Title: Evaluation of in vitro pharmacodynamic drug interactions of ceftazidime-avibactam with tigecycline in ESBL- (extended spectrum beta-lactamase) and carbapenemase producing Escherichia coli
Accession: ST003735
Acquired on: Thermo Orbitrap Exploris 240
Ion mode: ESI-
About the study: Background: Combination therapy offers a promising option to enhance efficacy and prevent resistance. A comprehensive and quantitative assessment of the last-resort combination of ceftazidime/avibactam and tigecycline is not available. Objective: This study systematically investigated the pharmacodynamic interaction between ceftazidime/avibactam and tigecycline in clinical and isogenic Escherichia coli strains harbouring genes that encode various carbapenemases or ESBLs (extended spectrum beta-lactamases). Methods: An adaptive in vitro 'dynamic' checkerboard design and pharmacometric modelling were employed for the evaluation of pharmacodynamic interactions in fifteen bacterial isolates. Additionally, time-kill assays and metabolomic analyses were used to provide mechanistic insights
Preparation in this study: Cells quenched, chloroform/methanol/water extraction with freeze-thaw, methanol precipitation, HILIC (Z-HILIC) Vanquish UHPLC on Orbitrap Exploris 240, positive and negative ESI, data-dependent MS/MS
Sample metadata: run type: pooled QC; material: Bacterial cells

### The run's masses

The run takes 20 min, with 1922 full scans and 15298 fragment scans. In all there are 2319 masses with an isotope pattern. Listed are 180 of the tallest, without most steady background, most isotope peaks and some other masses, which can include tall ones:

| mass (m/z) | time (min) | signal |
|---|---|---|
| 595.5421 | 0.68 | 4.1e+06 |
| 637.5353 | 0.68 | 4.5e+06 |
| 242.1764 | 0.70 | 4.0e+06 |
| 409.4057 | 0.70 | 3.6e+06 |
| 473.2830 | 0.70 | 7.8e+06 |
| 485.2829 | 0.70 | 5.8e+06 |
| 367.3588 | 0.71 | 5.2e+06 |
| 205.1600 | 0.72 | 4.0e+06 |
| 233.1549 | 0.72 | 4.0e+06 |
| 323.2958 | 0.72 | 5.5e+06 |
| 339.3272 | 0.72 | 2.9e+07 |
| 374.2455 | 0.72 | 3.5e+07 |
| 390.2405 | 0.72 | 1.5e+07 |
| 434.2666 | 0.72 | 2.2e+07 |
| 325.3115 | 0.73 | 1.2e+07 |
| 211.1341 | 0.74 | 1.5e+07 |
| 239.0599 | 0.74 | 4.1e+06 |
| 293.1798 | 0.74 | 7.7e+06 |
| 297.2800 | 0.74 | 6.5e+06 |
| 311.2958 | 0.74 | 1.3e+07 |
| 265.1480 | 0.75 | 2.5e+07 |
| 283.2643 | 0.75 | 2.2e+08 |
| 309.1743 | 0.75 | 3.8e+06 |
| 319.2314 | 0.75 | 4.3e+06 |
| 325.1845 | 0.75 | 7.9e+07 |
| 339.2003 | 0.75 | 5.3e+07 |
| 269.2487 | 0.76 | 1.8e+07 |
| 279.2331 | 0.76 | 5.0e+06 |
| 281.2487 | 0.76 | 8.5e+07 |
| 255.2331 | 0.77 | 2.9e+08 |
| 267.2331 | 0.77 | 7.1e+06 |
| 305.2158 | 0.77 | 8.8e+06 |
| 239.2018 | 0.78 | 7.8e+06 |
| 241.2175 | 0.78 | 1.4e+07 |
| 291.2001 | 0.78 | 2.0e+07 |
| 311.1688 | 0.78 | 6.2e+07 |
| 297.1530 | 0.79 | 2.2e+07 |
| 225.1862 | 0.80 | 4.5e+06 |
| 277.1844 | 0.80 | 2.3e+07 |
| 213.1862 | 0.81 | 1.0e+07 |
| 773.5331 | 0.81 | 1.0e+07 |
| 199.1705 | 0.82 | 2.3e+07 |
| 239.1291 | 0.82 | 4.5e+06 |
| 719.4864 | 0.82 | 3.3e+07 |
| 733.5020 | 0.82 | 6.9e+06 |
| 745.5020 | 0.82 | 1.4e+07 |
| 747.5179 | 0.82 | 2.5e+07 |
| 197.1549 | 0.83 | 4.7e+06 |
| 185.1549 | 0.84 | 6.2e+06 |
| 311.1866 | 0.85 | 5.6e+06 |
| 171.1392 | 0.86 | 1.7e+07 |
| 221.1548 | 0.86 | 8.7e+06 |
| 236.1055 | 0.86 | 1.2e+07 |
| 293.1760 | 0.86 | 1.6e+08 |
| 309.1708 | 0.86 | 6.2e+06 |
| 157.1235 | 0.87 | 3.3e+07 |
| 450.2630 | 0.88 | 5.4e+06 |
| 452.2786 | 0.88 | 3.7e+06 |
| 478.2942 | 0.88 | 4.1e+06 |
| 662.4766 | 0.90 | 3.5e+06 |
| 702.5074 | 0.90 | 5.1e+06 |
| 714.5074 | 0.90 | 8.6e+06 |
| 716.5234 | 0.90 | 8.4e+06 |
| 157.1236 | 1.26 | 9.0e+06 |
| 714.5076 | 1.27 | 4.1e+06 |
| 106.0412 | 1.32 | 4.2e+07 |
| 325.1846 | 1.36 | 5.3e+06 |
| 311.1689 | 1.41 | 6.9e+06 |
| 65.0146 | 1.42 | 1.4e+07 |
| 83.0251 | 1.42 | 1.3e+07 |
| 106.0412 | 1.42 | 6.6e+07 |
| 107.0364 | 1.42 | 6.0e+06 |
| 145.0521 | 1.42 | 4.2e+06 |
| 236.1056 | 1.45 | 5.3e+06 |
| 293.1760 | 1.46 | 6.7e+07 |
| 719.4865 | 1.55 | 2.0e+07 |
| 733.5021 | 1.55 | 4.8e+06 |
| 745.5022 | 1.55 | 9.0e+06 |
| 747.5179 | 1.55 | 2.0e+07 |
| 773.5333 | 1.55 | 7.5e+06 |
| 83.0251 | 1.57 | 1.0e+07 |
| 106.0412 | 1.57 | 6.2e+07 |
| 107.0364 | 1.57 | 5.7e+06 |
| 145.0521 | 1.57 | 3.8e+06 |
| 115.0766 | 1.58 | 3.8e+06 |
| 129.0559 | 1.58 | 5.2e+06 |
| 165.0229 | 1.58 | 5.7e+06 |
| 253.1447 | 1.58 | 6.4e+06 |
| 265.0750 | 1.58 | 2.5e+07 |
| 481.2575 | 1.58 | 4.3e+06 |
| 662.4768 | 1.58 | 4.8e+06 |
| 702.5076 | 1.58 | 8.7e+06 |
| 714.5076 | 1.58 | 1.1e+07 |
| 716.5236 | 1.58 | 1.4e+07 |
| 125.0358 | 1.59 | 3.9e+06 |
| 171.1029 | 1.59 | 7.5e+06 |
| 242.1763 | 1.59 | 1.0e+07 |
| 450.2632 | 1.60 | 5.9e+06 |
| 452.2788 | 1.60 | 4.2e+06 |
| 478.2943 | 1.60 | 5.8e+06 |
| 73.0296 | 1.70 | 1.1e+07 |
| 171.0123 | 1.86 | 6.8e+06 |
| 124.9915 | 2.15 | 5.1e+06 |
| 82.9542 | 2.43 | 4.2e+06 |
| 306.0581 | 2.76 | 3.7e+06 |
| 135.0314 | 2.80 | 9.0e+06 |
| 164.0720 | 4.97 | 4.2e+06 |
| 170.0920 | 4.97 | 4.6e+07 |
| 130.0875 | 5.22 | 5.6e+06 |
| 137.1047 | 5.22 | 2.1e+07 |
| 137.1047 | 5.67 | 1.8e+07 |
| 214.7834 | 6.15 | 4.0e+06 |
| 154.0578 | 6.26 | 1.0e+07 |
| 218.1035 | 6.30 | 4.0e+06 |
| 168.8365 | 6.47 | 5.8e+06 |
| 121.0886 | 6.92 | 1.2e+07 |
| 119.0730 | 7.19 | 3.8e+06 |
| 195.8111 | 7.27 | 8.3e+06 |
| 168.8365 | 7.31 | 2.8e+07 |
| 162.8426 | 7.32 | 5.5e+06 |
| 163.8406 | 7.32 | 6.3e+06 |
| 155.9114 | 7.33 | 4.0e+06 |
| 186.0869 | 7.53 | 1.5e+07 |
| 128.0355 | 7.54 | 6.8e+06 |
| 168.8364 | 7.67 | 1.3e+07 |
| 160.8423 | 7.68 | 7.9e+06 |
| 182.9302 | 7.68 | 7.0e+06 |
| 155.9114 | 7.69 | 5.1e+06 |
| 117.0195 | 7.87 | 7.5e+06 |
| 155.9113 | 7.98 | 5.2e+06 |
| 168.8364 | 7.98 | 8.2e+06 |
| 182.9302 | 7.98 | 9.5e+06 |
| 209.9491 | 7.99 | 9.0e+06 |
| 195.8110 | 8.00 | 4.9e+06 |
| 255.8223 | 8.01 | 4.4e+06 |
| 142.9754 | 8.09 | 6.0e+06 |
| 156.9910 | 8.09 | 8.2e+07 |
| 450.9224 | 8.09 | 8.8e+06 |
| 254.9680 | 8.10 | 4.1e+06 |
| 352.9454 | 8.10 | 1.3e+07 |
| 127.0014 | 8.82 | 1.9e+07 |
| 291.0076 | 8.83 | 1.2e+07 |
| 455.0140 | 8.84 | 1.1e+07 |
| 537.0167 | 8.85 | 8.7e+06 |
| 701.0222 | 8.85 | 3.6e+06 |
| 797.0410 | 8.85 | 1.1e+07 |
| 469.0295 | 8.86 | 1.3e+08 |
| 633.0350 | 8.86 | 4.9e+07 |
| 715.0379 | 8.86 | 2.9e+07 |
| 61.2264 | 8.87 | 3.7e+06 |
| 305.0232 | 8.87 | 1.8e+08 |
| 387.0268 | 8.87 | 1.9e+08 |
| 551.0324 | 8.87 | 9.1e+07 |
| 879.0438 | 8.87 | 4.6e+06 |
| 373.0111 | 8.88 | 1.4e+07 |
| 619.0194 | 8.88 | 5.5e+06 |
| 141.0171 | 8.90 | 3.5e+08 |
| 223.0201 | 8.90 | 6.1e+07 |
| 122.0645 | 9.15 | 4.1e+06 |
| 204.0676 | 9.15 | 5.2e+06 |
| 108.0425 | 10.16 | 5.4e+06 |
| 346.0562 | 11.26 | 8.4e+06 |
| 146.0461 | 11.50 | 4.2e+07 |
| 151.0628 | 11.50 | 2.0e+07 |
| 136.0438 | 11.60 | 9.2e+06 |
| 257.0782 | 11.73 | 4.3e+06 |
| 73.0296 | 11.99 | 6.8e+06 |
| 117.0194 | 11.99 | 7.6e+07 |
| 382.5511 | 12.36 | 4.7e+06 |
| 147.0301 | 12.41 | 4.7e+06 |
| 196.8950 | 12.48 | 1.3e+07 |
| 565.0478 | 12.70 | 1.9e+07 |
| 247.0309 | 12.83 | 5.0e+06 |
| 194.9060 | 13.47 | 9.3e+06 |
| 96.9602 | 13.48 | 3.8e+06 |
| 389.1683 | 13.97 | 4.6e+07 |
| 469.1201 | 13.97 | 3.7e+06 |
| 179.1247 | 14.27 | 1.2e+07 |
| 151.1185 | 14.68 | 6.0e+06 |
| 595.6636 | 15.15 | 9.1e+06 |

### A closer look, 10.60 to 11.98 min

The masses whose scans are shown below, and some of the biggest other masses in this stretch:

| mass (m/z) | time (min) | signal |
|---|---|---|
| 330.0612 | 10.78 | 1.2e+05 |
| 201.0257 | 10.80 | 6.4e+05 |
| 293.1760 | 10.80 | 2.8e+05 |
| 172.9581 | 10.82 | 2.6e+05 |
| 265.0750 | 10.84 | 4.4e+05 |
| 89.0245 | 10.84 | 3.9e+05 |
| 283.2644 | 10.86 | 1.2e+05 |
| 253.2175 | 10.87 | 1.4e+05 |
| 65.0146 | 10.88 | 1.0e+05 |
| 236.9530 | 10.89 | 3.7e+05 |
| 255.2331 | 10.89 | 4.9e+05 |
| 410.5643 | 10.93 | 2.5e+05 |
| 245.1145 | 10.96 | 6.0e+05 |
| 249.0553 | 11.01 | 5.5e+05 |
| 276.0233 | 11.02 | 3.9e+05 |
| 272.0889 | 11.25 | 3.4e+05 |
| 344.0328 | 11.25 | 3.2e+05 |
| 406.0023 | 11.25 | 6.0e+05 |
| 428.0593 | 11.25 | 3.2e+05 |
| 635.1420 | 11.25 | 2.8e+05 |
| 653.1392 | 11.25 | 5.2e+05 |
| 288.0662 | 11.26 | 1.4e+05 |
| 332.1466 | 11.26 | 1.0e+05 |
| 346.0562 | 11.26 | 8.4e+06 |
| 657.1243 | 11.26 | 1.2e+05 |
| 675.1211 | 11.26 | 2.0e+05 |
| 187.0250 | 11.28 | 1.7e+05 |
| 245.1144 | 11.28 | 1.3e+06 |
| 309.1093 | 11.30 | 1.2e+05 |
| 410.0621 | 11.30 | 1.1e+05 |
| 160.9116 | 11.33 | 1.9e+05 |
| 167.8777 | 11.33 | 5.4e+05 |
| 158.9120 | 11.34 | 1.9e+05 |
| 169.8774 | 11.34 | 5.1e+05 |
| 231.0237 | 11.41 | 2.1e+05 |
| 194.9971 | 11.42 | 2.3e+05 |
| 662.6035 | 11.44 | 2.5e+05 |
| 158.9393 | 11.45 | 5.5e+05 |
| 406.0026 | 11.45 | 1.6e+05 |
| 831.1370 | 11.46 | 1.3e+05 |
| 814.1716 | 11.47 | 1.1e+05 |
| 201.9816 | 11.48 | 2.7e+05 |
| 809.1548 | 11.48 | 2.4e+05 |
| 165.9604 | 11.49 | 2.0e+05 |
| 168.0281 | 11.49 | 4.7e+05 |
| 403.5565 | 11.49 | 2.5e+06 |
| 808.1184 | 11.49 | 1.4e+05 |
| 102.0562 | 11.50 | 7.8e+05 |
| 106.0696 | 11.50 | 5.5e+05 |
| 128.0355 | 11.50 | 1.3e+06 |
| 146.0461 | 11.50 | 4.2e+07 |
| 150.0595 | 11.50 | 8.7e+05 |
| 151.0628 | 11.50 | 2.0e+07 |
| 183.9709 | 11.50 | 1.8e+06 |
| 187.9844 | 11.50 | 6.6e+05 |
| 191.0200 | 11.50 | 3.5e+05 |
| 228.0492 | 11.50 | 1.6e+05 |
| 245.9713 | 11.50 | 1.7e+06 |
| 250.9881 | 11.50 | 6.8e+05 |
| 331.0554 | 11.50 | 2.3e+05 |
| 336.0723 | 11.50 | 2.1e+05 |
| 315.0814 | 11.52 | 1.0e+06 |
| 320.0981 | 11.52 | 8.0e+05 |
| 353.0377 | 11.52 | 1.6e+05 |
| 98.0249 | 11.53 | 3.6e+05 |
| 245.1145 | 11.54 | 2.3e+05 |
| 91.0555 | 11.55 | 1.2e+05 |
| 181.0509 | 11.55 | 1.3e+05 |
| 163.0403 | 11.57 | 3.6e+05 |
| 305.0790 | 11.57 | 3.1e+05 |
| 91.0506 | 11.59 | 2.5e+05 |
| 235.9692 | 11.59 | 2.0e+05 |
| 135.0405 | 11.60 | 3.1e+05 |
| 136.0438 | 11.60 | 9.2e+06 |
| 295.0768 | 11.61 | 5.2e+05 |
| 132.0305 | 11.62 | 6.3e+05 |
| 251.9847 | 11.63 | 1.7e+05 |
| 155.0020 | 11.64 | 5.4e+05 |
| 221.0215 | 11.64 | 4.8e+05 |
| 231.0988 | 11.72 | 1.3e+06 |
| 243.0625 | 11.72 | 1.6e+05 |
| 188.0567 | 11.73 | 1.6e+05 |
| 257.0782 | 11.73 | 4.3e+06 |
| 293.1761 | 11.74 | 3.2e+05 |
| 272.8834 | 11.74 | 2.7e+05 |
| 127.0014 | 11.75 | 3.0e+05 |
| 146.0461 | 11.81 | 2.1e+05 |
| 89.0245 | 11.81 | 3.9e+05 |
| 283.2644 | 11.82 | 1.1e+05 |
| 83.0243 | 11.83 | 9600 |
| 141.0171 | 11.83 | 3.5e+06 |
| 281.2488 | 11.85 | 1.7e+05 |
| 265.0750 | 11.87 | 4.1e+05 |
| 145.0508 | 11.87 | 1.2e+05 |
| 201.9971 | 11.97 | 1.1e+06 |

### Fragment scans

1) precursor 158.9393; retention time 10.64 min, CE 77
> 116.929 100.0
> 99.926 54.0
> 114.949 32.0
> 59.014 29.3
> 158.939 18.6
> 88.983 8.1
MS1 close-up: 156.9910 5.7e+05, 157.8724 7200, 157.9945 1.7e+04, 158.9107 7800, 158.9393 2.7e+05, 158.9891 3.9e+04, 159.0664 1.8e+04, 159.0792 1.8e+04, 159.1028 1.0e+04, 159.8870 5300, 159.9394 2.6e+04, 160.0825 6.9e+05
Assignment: Reads as inorganic or metal-containing ion.

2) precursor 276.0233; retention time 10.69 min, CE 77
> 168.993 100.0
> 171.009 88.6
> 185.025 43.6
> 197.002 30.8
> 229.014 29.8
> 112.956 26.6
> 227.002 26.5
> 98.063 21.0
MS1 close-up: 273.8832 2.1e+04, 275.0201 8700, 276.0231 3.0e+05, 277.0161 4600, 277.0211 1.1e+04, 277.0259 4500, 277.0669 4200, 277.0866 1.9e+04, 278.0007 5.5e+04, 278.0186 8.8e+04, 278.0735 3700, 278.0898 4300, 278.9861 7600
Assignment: Candidate ion formulas, none certain: C14H8ClFNO2- 0.82. If right, neutral C14H9ClFNO2, [M-H]-. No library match.

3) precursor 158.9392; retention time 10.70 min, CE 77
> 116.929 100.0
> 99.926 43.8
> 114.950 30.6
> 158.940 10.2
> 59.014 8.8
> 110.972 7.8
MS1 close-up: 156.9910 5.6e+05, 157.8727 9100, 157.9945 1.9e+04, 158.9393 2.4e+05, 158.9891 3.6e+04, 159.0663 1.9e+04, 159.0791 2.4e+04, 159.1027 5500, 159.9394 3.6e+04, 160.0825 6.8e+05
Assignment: Reads as metal adduct ion.

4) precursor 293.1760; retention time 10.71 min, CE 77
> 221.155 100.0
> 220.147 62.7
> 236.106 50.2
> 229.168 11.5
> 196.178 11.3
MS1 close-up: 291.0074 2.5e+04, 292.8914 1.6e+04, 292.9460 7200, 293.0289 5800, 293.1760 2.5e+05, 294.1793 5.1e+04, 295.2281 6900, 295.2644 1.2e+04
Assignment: Candidate ion formulas, none certain: C17H25O4- 0.88. If right, neutral C15H22O2, [M+CH3COO]-. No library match.

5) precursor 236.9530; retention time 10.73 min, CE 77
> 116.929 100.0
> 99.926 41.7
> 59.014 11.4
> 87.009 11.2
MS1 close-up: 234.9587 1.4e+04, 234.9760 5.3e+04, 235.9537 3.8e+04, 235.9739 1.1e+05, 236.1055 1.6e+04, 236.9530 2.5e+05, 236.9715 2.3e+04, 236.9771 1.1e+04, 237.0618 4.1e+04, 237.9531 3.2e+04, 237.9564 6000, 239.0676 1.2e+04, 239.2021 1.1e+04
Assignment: Reads as inorganic or metal-containing ion. A better scan would help confirm this.

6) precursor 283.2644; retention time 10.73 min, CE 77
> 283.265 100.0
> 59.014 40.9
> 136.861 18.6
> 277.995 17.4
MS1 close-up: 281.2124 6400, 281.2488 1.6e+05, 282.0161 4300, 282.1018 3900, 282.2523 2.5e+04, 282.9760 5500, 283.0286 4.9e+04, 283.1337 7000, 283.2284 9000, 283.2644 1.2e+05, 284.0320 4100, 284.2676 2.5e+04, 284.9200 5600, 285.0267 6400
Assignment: Ion C18H35O2-, likely [M-H]- of C18H36O2; structure open.
Peak assignments:
m/z 283.265 C18H35O2- precursor
m/z 59.014 C2H3O2-
Possible structures for C18H36O2 [M-H]- (probability):
Palmityl acetate, CCCCCCCCCCCCCCCCOC(C)=O, p=34%
other, p=66%

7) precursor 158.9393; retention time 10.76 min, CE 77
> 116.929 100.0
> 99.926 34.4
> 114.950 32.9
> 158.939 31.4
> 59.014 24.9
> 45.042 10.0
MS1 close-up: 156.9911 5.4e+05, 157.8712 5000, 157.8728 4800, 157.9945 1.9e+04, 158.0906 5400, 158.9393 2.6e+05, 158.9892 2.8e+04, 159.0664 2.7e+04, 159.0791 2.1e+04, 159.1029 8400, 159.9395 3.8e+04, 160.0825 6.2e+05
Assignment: Reads as inorganic or metal-containing ion.

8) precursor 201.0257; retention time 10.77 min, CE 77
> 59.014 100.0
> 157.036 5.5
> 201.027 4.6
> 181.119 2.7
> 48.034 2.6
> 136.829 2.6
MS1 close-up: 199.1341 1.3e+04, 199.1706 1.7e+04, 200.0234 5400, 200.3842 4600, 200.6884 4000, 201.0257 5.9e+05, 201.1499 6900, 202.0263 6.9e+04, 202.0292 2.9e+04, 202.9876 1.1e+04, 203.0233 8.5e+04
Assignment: Candidate ion formulas, none certain: C5H13O4S2- 0.09. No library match.

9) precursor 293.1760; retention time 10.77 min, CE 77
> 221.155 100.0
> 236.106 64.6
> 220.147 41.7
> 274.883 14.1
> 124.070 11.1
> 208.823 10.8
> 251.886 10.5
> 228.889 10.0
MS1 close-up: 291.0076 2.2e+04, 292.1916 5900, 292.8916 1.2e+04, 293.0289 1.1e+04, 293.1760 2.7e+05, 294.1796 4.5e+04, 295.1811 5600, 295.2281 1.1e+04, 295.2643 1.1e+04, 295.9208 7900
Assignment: Candidate ion formulas, none certain: C17H25O4- 0.87. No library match.

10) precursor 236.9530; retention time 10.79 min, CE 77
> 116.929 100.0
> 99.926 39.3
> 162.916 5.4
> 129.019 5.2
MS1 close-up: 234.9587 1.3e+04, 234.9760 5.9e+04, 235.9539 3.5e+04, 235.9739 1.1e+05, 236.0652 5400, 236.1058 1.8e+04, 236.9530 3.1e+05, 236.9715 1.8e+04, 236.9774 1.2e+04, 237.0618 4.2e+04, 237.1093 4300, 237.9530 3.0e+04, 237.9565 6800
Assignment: Reads as metal adduct ion.

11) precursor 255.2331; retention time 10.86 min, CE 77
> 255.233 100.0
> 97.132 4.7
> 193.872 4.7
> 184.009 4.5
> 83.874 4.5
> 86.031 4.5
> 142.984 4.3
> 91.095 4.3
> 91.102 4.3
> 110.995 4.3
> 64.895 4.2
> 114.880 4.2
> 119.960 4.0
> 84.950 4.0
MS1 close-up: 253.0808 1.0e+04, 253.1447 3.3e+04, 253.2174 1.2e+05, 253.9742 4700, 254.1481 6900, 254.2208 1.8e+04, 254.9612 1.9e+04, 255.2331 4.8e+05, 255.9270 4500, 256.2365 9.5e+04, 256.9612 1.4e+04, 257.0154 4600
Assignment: Tentative composition C16H31O2-.

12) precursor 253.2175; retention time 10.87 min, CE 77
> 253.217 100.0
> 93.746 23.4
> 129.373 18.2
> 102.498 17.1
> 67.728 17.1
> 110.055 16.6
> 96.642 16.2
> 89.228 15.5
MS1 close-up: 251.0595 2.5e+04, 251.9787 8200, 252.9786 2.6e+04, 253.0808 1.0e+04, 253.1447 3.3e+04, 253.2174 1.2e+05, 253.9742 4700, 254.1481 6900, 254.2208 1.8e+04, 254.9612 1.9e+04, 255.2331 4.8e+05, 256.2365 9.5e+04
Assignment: Tentative composition C16H29O2-. A better scan would help confirm this. Some main peaks are unassigned, so the spectrum may be mixed.

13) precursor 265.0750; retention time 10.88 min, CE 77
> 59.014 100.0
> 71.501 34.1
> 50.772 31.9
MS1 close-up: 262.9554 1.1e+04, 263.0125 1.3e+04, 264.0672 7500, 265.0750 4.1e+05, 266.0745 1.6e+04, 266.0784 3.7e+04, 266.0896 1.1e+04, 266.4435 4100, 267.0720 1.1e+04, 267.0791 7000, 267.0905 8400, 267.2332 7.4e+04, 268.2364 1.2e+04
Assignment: Tentative composition C10H17O6S-. A better scan would help confirm this.
Peak assignments:
m/z 59.014 C2H3O2-

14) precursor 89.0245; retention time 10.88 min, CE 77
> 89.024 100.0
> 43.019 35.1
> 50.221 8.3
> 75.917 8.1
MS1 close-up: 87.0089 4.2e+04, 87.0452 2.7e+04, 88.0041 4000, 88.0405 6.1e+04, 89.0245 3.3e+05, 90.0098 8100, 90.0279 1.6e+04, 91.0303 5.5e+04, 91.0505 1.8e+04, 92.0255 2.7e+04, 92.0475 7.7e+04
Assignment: Ion formula C3H5O3-; adduct and structure open. A better scan would help confirm this.
Peak assignments:
m/z 89.024 C3H5O3- precursor
m/z 43.019 C2H3O- (loss of CH2O2)

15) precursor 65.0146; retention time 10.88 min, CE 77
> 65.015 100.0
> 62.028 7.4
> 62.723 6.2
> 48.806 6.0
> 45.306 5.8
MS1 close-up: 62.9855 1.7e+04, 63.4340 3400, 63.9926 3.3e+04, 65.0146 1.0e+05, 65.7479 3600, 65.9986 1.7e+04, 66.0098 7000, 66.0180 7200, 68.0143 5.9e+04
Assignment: Ion formula C3HN2-; adduct and structure open. A better scan would help confirm this.

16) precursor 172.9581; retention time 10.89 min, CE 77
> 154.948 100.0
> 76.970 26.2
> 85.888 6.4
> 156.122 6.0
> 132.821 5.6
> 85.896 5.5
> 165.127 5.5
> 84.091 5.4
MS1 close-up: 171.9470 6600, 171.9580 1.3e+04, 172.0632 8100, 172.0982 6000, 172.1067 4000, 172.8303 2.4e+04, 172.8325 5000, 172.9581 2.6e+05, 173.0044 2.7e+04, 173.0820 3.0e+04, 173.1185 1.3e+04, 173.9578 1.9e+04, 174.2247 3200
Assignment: Tentative composition C2H5O5S2-. A better scan would help confirm this.
Peak assignments:
m/z 154.948 C2H3O4S2- (loss of H2O)
m/z 76.970 CHO2S- (loss of CH4O3S)

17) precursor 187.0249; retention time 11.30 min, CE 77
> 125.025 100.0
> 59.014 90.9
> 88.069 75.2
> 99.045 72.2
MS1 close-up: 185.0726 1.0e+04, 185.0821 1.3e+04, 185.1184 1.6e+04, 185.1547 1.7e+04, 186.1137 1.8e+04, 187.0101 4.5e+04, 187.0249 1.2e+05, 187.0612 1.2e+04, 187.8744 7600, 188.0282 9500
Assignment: Ion formula C7H7O6-; adduct and structure open.
Peak assignments:
m/z 125.025 C6H5O3- (loss of CH2O3)
m/z 99.045 C5H7O2- (loss of C2O4)
m/z 59.014 C2H3O2- (loss of C5H4O4)

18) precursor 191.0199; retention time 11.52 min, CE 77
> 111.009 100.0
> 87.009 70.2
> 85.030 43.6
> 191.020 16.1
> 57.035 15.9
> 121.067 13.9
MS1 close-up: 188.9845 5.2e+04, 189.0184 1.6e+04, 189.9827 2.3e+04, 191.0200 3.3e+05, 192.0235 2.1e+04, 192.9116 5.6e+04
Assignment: Ion formula C6H7O7-; adduct and structure open. Class: Carboxylic acids and derivatives.
Peak assignments:
m/z 191.020 C6H7O7- precursor
m/z 111.009 C5H3O3- (loss of CH4O4)
m/z 87.009 C3H3O3- (loss of C3H4O4)
m/z 85.030 C4H5O2- (loss of C2H2O5)
m/z 57.035 C3H5O- (loss of C3H2O6)

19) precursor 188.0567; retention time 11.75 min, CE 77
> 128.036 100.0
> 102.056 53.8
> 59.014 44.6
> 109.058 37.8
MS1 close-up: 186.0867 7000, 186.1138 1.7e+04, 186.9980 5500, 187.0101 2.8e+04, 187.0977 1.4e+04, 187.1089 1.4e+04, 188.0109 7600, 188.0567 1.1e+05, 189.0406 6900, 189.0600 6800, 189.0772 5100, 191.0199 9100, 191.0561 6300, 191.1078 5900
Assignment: Ion formula C7H10NO5-; adduct and structure open. Class: Carboxylic acids and derivatives.
Peak assignments:
m/z 128.036 C5H6NO3- (loss of C2H4O2)
m/z 102.056 C4H8NO2- (loss of C3H2O3)
m/z 59.014 C2H3O2- (loss of C5H7NO3)

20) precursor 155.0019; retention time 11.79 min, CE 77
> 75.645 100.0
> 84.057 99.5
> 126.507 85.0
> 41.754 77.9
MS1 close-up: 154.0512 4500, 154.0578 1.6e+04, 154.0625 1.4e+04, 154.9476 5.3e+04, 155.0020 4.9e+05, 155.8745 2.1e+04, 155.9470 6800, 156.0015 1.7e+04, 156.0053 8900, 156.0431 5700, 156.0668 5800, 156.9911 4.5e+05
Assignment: Ion formula C3H7O5S-; adduct and structure open. A better scan would help confirm this.

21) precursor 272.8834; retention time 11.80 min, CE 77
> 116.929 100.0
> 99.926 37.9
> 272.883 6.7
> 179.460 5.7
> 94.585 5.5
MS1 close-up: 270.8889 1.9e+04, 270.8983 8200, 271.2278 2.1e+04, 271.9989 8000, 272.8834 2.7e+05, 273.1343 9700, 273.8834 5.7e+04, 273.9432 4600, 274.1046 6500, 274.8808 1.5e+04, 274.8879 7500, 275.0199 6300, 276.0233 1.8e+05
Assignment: Reads as inorganic or metal-containing ion. A better scan would help confirm this.

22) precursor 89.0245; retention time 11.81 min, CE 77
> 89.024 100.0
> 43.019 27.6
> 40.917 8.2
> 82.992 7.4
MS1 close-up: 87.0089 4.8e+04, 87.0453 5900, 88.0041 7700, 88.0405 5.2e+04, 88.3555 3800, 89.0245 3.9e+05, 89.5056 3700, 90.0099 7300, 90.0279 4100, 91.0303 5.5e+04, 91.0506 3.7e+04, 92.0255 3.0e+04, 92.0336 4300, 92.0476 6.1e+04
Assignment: Ion formula C3H5O3-; adduct and structure open.
Peak assignments:
m/z 89.024 C3H5O3- precursor
m/z 43.019 C2H3O- (loss of CH2O2)

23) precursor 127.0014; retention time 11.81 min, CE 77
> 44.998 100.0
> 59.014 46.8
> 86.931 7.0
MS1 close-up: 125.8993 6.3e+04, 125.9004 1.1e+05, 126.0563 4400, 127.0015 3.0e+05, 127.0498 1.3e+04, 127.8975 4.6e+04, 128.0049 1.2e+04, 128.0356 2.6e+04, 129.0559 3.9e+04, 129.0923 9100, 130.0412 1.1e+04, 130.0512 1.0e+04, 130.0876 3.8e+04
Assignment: Likely salt cluster ion: C3H4O4Na-.

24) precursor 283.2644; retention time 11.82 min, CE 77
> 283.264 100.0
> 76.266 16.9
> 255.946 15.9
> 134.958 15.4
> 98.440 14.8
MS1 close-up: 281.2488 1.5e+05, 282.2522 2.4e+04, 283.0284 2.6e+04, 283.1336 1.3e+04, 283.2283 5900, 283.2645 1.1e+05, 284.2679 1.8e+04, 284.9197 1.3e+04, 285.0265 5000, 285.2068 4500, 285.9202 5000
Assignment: Tentative composition C18H35O2-. A better scan would help confirm this.

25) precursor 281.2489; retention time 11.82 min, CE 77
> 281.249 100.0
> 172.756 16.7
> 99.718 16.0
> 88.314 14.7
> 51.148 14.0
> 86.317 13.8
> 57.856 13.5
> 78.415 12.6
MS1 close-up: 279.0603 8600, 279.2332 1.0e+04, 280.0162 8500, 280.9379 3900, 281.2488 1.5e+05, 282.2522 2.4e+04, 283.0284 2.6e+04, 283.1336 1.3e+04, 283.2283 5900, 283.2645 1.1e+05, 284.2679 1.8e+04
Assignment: Ion formula C18H33O2-; adduct and structure open. A better scan would help confirm this. Some main peaks are unassigned, so the spectrum may be mixed.

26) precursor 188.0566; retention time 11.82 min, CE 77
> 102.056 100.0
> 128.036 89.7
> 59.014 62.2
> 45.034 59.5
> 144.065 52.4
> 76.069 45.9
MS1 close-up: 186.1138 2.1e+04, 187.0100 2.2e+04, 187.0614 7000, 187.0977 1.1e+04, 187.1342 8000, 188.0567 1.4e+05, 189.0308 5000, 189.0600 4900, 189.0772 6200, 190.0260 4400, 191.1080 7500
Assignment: Ion formula C7H10NO5-; adduct and structure open.
Peak assignments:
m/z 128.036 C5H6NO3- (loss of C2H4O2)
m/z 102.056 C4H8NO2- (loss of C3H2O3)
m/z 59.014 C2H3O2- (loss of C5H7NO3)

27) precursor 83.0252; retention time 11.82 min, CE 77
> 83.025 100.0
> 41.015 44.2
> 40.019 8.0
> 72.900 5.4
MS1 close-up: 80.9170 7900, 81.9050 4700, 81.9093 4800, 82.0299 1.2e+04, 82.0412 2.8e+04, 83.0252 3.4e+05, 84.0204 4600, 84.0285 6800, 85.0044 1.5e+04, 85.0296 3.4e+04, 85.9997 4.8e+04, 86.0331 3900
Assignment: Ion formula C3H3N2O-; adduct and structure open.
Peak assignments:
m/z 83.025 C3H3N2O- precursor
m/z 40.019 C2H2N- (loss of HNCO)
Possible structures for C3H4N2O [M-H]- (probability):
1,3-Dihydroimidazol-2-one, O=c1[nH]cc[nH]1, p=28%
Cyanoacetamide, N#CCC(N)=O, p=5%
4H-1,3-oxazol-5-imine, N=C1CN=CO1, p=4%
other, p=63%

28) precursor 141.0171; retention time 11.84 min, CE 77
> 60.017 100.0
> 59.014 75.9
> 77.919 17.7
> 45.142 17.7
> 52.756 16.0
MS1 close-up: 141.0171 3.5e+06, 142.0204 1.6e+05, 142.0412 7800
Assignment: Tentative composition C4H6NaO4-. Another ion of the same compound would help confirm this. Some main peaks are unassigned, so the spectrum may be mixed.

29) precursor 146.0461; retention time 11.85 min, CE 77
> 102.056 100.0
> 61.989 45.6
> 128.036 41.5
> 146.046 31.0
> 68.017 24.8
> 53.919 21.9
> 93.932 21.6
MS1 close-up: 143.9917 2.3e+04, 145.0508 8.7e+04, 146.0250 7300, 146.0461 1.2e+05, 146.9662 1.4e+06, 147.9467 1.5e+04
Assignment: Ion formula C5H8NO4-; adduct and structure open.
Peak assignments:
m/z 146.046 C5H8NO4- precursor
m/z 128.036 C5H6NO3- (loss of H2O)
m/z 102.056 C4H8NO2- (loss of CO2)

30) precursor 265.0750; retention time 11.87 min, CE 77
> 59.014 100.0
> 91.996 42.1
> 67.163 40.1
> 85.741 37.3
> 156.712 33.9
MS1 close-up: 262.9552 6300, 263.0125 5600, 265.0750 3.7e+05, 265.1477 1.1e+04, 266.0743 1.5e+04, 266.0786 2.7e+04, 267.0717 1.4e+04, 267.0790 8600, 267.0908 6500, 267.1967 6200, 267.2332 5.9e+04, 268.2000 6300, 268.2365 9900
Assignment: Ion formula C10H17O6S-; adduct and structure open. A better scan would help confirm this. Some main peaks are unassigned, so the spectrum may be mixed.

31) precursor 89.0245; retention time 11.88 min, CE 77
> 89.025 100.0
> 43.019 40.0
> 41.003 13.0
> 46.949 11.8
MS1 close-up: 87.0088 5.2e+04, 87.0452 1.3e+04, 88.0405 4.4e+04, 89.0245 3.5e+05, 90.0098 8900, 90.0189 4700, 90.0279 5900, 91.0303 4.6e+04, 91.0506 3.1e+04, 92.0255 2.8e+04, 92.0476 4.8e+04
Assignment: Ion formula C3H5O3-; adduct and structure open.
Peak assignments:
m/z 89.025 C3H5O3- precursor
m/z 43.019 C2H3O- (loss of CH2O2)
m/z 41.003 C2HO- (loss of CH4O2)

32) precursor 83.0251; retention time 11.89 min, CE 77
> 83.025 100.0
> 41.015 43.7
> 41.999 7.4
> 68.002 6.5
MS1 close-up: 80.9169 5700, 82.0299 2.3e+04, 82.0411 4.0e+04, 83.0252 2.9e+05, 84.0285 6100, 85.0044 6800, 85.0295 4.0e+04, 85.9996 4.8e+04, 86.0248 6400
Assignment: Ion C3H3N2O-, likely [M-H]- of C3H4N2O; structure open.
Peak assignments:
m/z 83.025 C3H3N2O- precursor
m/z 68.002 C2N2O-•
m/z 41.999 CNO- (loss of C2H3N)
Possible structures for C3H4N2O [M-H]- (probability):
N-cyanoacetamide, CC(=O)NC#N, p=37%
other, p=63%

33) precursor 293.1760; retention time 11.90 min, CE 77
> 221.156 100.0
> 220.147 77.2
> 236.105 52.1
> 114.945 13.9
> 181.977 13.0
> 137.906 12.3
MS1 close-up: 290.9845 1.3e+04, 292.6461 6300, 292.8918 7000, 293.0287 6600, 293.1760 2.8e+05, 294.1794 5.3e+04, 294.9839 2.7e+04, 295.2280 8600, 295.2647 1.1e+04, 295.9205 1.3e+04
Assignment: Formula only (level 4): ion C17H25O4-; adduct uncertain.
Peak assignments:
m/z 236.105 C13H16O4-•
m/z 221.156 C14H21O2- (loss of C3H4O2)
m/z 220.147 C14H20O2-•

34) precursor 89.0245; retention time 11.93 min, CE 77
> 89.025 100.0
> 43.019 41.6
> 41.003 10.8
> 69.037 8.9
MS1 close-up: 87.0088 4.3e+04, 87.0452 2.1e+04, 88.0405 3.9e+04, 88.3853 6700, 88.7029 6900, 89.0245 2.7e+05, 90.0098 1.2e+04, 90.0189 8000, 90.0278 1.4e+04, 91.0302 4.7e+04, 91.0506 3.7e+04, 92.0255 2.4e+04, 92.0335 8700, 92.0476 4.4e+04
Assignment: Ion formula C3H5O3-; adduct and structure open.
Peak assignments:
m/z 89.025 C3H5O3- precursor
m/z 43.019 C2H3O- (loss of CH2O2)
m/z 41.003 C2HO- (loss of CH4O2)

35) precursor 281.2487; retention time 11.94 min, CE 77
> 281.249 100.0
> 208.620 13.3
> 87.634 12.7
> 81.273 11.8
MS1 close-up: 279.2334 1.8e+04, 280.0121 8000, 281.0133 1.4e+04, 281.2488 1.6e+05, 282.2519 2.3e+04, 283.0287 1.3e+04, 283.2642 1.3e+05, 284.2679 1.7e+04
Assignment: Ion formula C18H33O2-; adduct and structure open. A better scan would help confirm this.

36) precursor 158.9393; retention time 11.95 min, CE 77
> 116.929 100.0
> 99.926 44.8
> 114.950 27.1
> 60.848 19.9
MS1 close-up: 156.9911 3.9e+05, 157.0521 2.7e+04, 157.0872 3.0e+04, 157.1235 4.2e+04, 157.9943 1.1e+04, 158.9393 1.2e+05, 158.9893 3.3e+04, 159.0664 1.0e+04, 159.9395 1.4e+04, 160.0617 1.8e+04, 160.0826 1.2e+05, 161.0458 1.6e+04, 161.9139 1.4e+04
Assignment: Reads as metal adduct ion.

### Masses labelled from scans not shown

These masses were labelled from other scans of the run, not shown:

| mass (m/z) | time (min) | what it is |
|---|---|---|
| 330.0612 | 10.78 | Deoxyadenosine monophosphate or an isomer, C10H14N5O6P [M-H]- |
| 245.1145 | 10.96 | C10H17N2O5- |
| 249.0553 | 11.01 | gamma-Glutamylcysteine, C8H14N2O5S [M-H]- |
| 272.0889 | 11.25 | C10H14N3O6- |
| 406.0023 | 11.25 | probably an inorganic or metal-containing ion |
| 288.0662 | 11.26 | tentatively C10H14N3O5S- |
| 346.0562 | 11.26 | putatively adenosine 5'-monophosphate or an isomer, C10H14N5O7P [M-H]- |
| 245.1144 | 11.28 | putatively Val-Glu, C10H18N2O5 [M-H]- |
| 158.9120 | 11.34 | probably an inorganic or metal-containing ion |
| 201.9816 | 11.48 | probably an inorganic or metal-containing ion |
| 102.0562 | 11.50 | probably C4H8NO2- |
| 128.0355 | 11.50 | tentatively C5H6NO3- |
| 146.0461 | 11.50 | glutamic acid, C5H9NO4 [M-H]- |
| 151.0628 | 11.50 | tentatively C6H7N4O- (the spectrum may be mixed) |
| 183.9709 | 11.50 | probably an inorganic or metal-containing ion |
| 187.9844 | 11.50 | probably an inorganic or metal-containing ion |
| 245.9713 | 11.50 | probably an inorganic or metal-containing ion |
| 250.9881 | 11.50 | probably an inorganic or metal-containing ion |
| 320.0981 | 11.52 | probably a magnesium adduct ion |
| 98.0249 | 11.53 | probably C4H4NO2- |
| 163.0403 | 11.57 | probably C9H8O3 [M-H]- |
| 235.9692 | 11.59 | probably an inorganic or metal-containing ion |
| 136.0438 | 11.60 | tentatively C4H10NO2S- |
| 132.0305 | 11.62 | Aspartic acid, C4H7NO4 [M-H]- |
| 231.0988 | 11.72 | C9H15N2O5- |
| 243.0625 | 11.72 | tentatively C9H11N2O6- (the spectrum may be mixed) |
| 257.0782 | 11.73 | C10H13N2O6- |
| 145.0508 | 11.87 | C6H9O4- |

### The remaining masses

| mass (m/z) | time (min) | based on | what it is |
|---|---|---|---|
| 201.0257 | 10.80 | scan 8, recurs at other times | unassigned (perhaps background, or a peak's tail) |
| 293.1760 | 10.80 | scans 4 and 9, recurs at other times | unassigned (perhaps background, or a peak's tail) |
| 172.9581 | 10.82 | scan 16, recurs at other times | tentatively C2H5O5S2- (perhaps background, or a peak's tail) |
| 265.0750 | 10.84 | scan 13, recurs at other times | tentatively C10H17O6S- (perhaps background, or a peak's tail) |
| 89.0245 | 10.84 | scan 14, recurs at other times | probably C3H5O3- (perhaps background, or a peak's tail) |
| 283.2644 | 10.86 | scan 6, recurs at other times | probably C18H36O2 [M-H]- (perhaps background, or a peak's tail) |
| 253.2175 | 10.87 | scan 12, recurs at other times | tentatively C16H29O2- (the spectrum may be mixed) (perhaps background, or a peak's tail) |
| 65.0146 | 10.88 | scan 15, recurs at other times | probably C3HN2- (perhaps background, or a peak's tail) |
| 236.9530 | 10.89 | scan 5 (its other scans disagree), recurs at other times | probably an inorganic or metal-containing ion (perhaps background, or a peak's tail) |
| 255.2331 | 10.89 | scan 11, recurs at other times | tentatively C16H31O2- (perhaps background, or a peak's tail) |
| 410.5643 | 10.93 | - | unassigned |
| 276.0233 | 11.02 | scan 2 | unassigned |
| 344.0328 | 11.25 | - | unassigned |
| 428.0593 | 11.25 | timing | probably [M-H+CH3COONa]- of the molecule that gives 346.0562 (putatively adenosine 5'-monophosphate or an isomer) |
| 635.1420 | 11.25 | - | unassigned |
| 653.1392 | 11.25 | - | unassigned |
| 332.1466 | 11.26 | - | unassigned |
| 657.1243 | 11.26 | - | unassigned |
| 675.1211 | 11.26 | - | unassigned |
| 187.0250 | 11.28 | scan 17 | C7H7O6- |
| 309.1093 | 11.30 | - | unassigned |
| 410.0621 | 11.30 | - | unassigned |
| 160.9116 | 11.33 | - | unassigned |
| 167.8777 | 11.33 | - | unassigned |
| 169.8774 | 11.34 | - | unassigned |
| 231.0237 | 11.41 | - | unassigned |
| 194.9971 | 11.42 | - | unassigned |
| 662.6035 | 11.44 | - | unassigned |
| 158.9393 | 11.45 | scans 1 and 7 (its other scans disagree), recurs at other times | probably an inorganic or metal-containing ion (perhaps background, or a peak's tail) |
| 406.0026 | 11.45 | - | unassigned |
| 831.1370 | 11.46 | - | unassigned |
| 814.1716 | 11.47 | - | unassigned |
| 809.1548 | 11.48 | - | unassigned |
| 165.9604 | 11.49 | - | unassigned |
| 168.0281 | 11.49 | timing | probably [M+Na-2H]- of the molecule that gives 146.0461 (glutamic acid) |
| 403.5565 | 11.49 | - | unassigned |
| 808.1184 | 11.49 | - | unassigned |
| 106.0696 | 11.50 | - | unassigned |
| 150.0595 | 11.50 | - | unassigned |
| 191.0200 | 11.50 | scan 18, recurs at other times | C6H7O7- (perhaps background, or a peak's tail) |
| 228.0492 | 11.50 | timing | probably [M-H+CH3COONa]- of the molecule that gives 146.0461 (glutamic acid) |
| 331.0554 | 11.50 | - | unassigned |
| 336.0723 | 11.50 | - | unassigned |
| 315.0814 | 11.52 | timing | probably [2M+Na-2H]- of the molecule that gives 146.0461 (glutamic acid) |
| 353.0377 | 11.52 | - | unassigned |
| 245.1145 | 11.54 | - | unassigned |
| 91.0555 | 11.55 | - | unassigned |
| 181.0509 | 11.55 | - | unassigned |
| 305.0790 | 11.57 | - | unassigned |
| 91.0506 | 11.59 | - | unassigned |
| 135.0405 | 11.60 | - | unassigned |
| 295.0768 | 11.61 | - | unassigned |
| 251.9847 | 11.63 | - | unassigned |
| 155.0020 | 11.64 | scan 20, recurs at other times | probably C3H7O5S- (perhaps background, or a peak's tail) |
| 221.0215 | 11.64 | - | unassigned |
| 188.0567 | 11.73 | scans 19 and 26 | C7H10NO5- |
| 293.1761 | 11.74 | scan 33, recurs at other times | C17H25O4- (perhaps background, or a peak's tail) |
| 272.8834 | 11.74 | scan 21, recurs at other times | probably an inorganic or metal-containing ion (perhaps background, or a peak's tail) |
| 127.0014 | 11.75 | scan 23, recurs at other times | probably a salt cluster ion (perhaps background, or a peak's tail) |
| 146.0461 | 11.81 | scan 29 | C5H8NO4- |
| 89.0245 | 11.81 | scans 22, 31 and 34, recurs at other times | C3H5O3- (perhaps background, or a peak's tail) |
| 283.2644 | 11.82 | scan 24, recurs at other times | tentatively C18H35O2- (perhaps background, or a peak's tail) |
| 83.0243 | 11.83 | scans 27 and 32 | probably C3H4N2O [M-H]- |
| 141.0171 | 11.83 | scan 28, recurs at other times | tentatively C4H6NaO4- (the spectrum may be mixed) (perhaps background, or a peak's tail) |
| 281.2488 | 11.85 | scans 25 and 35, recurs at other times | probably C18H33O2- (the spectrum may be mixed) (perhaps background, or a peak's tail) |
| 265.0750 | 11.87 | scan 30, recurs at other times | probably C10H17O6S- (the spectrum may be mixed) (perhaps background, or a peak's tail) |
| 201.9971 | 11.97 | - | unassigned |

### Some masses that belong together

- At 11.26 min, 2 masses probably come from one molecule, putatively adenosine 5'-monophosphate or an isomer (C10H14N5O7P): 346.0562 [M-H]- and 428.0593 [M-H+CH3COONa]-.
- At 11.50 min, 4 masses probably come from one molecule, glutamic acid (C5H9NO4): 146.0461 [M-H]-, 168.0281 [M+Na-2H]-, 228.0492 [M-H+CH3COONa]- and 315.0814 [2M+Na-2H]-.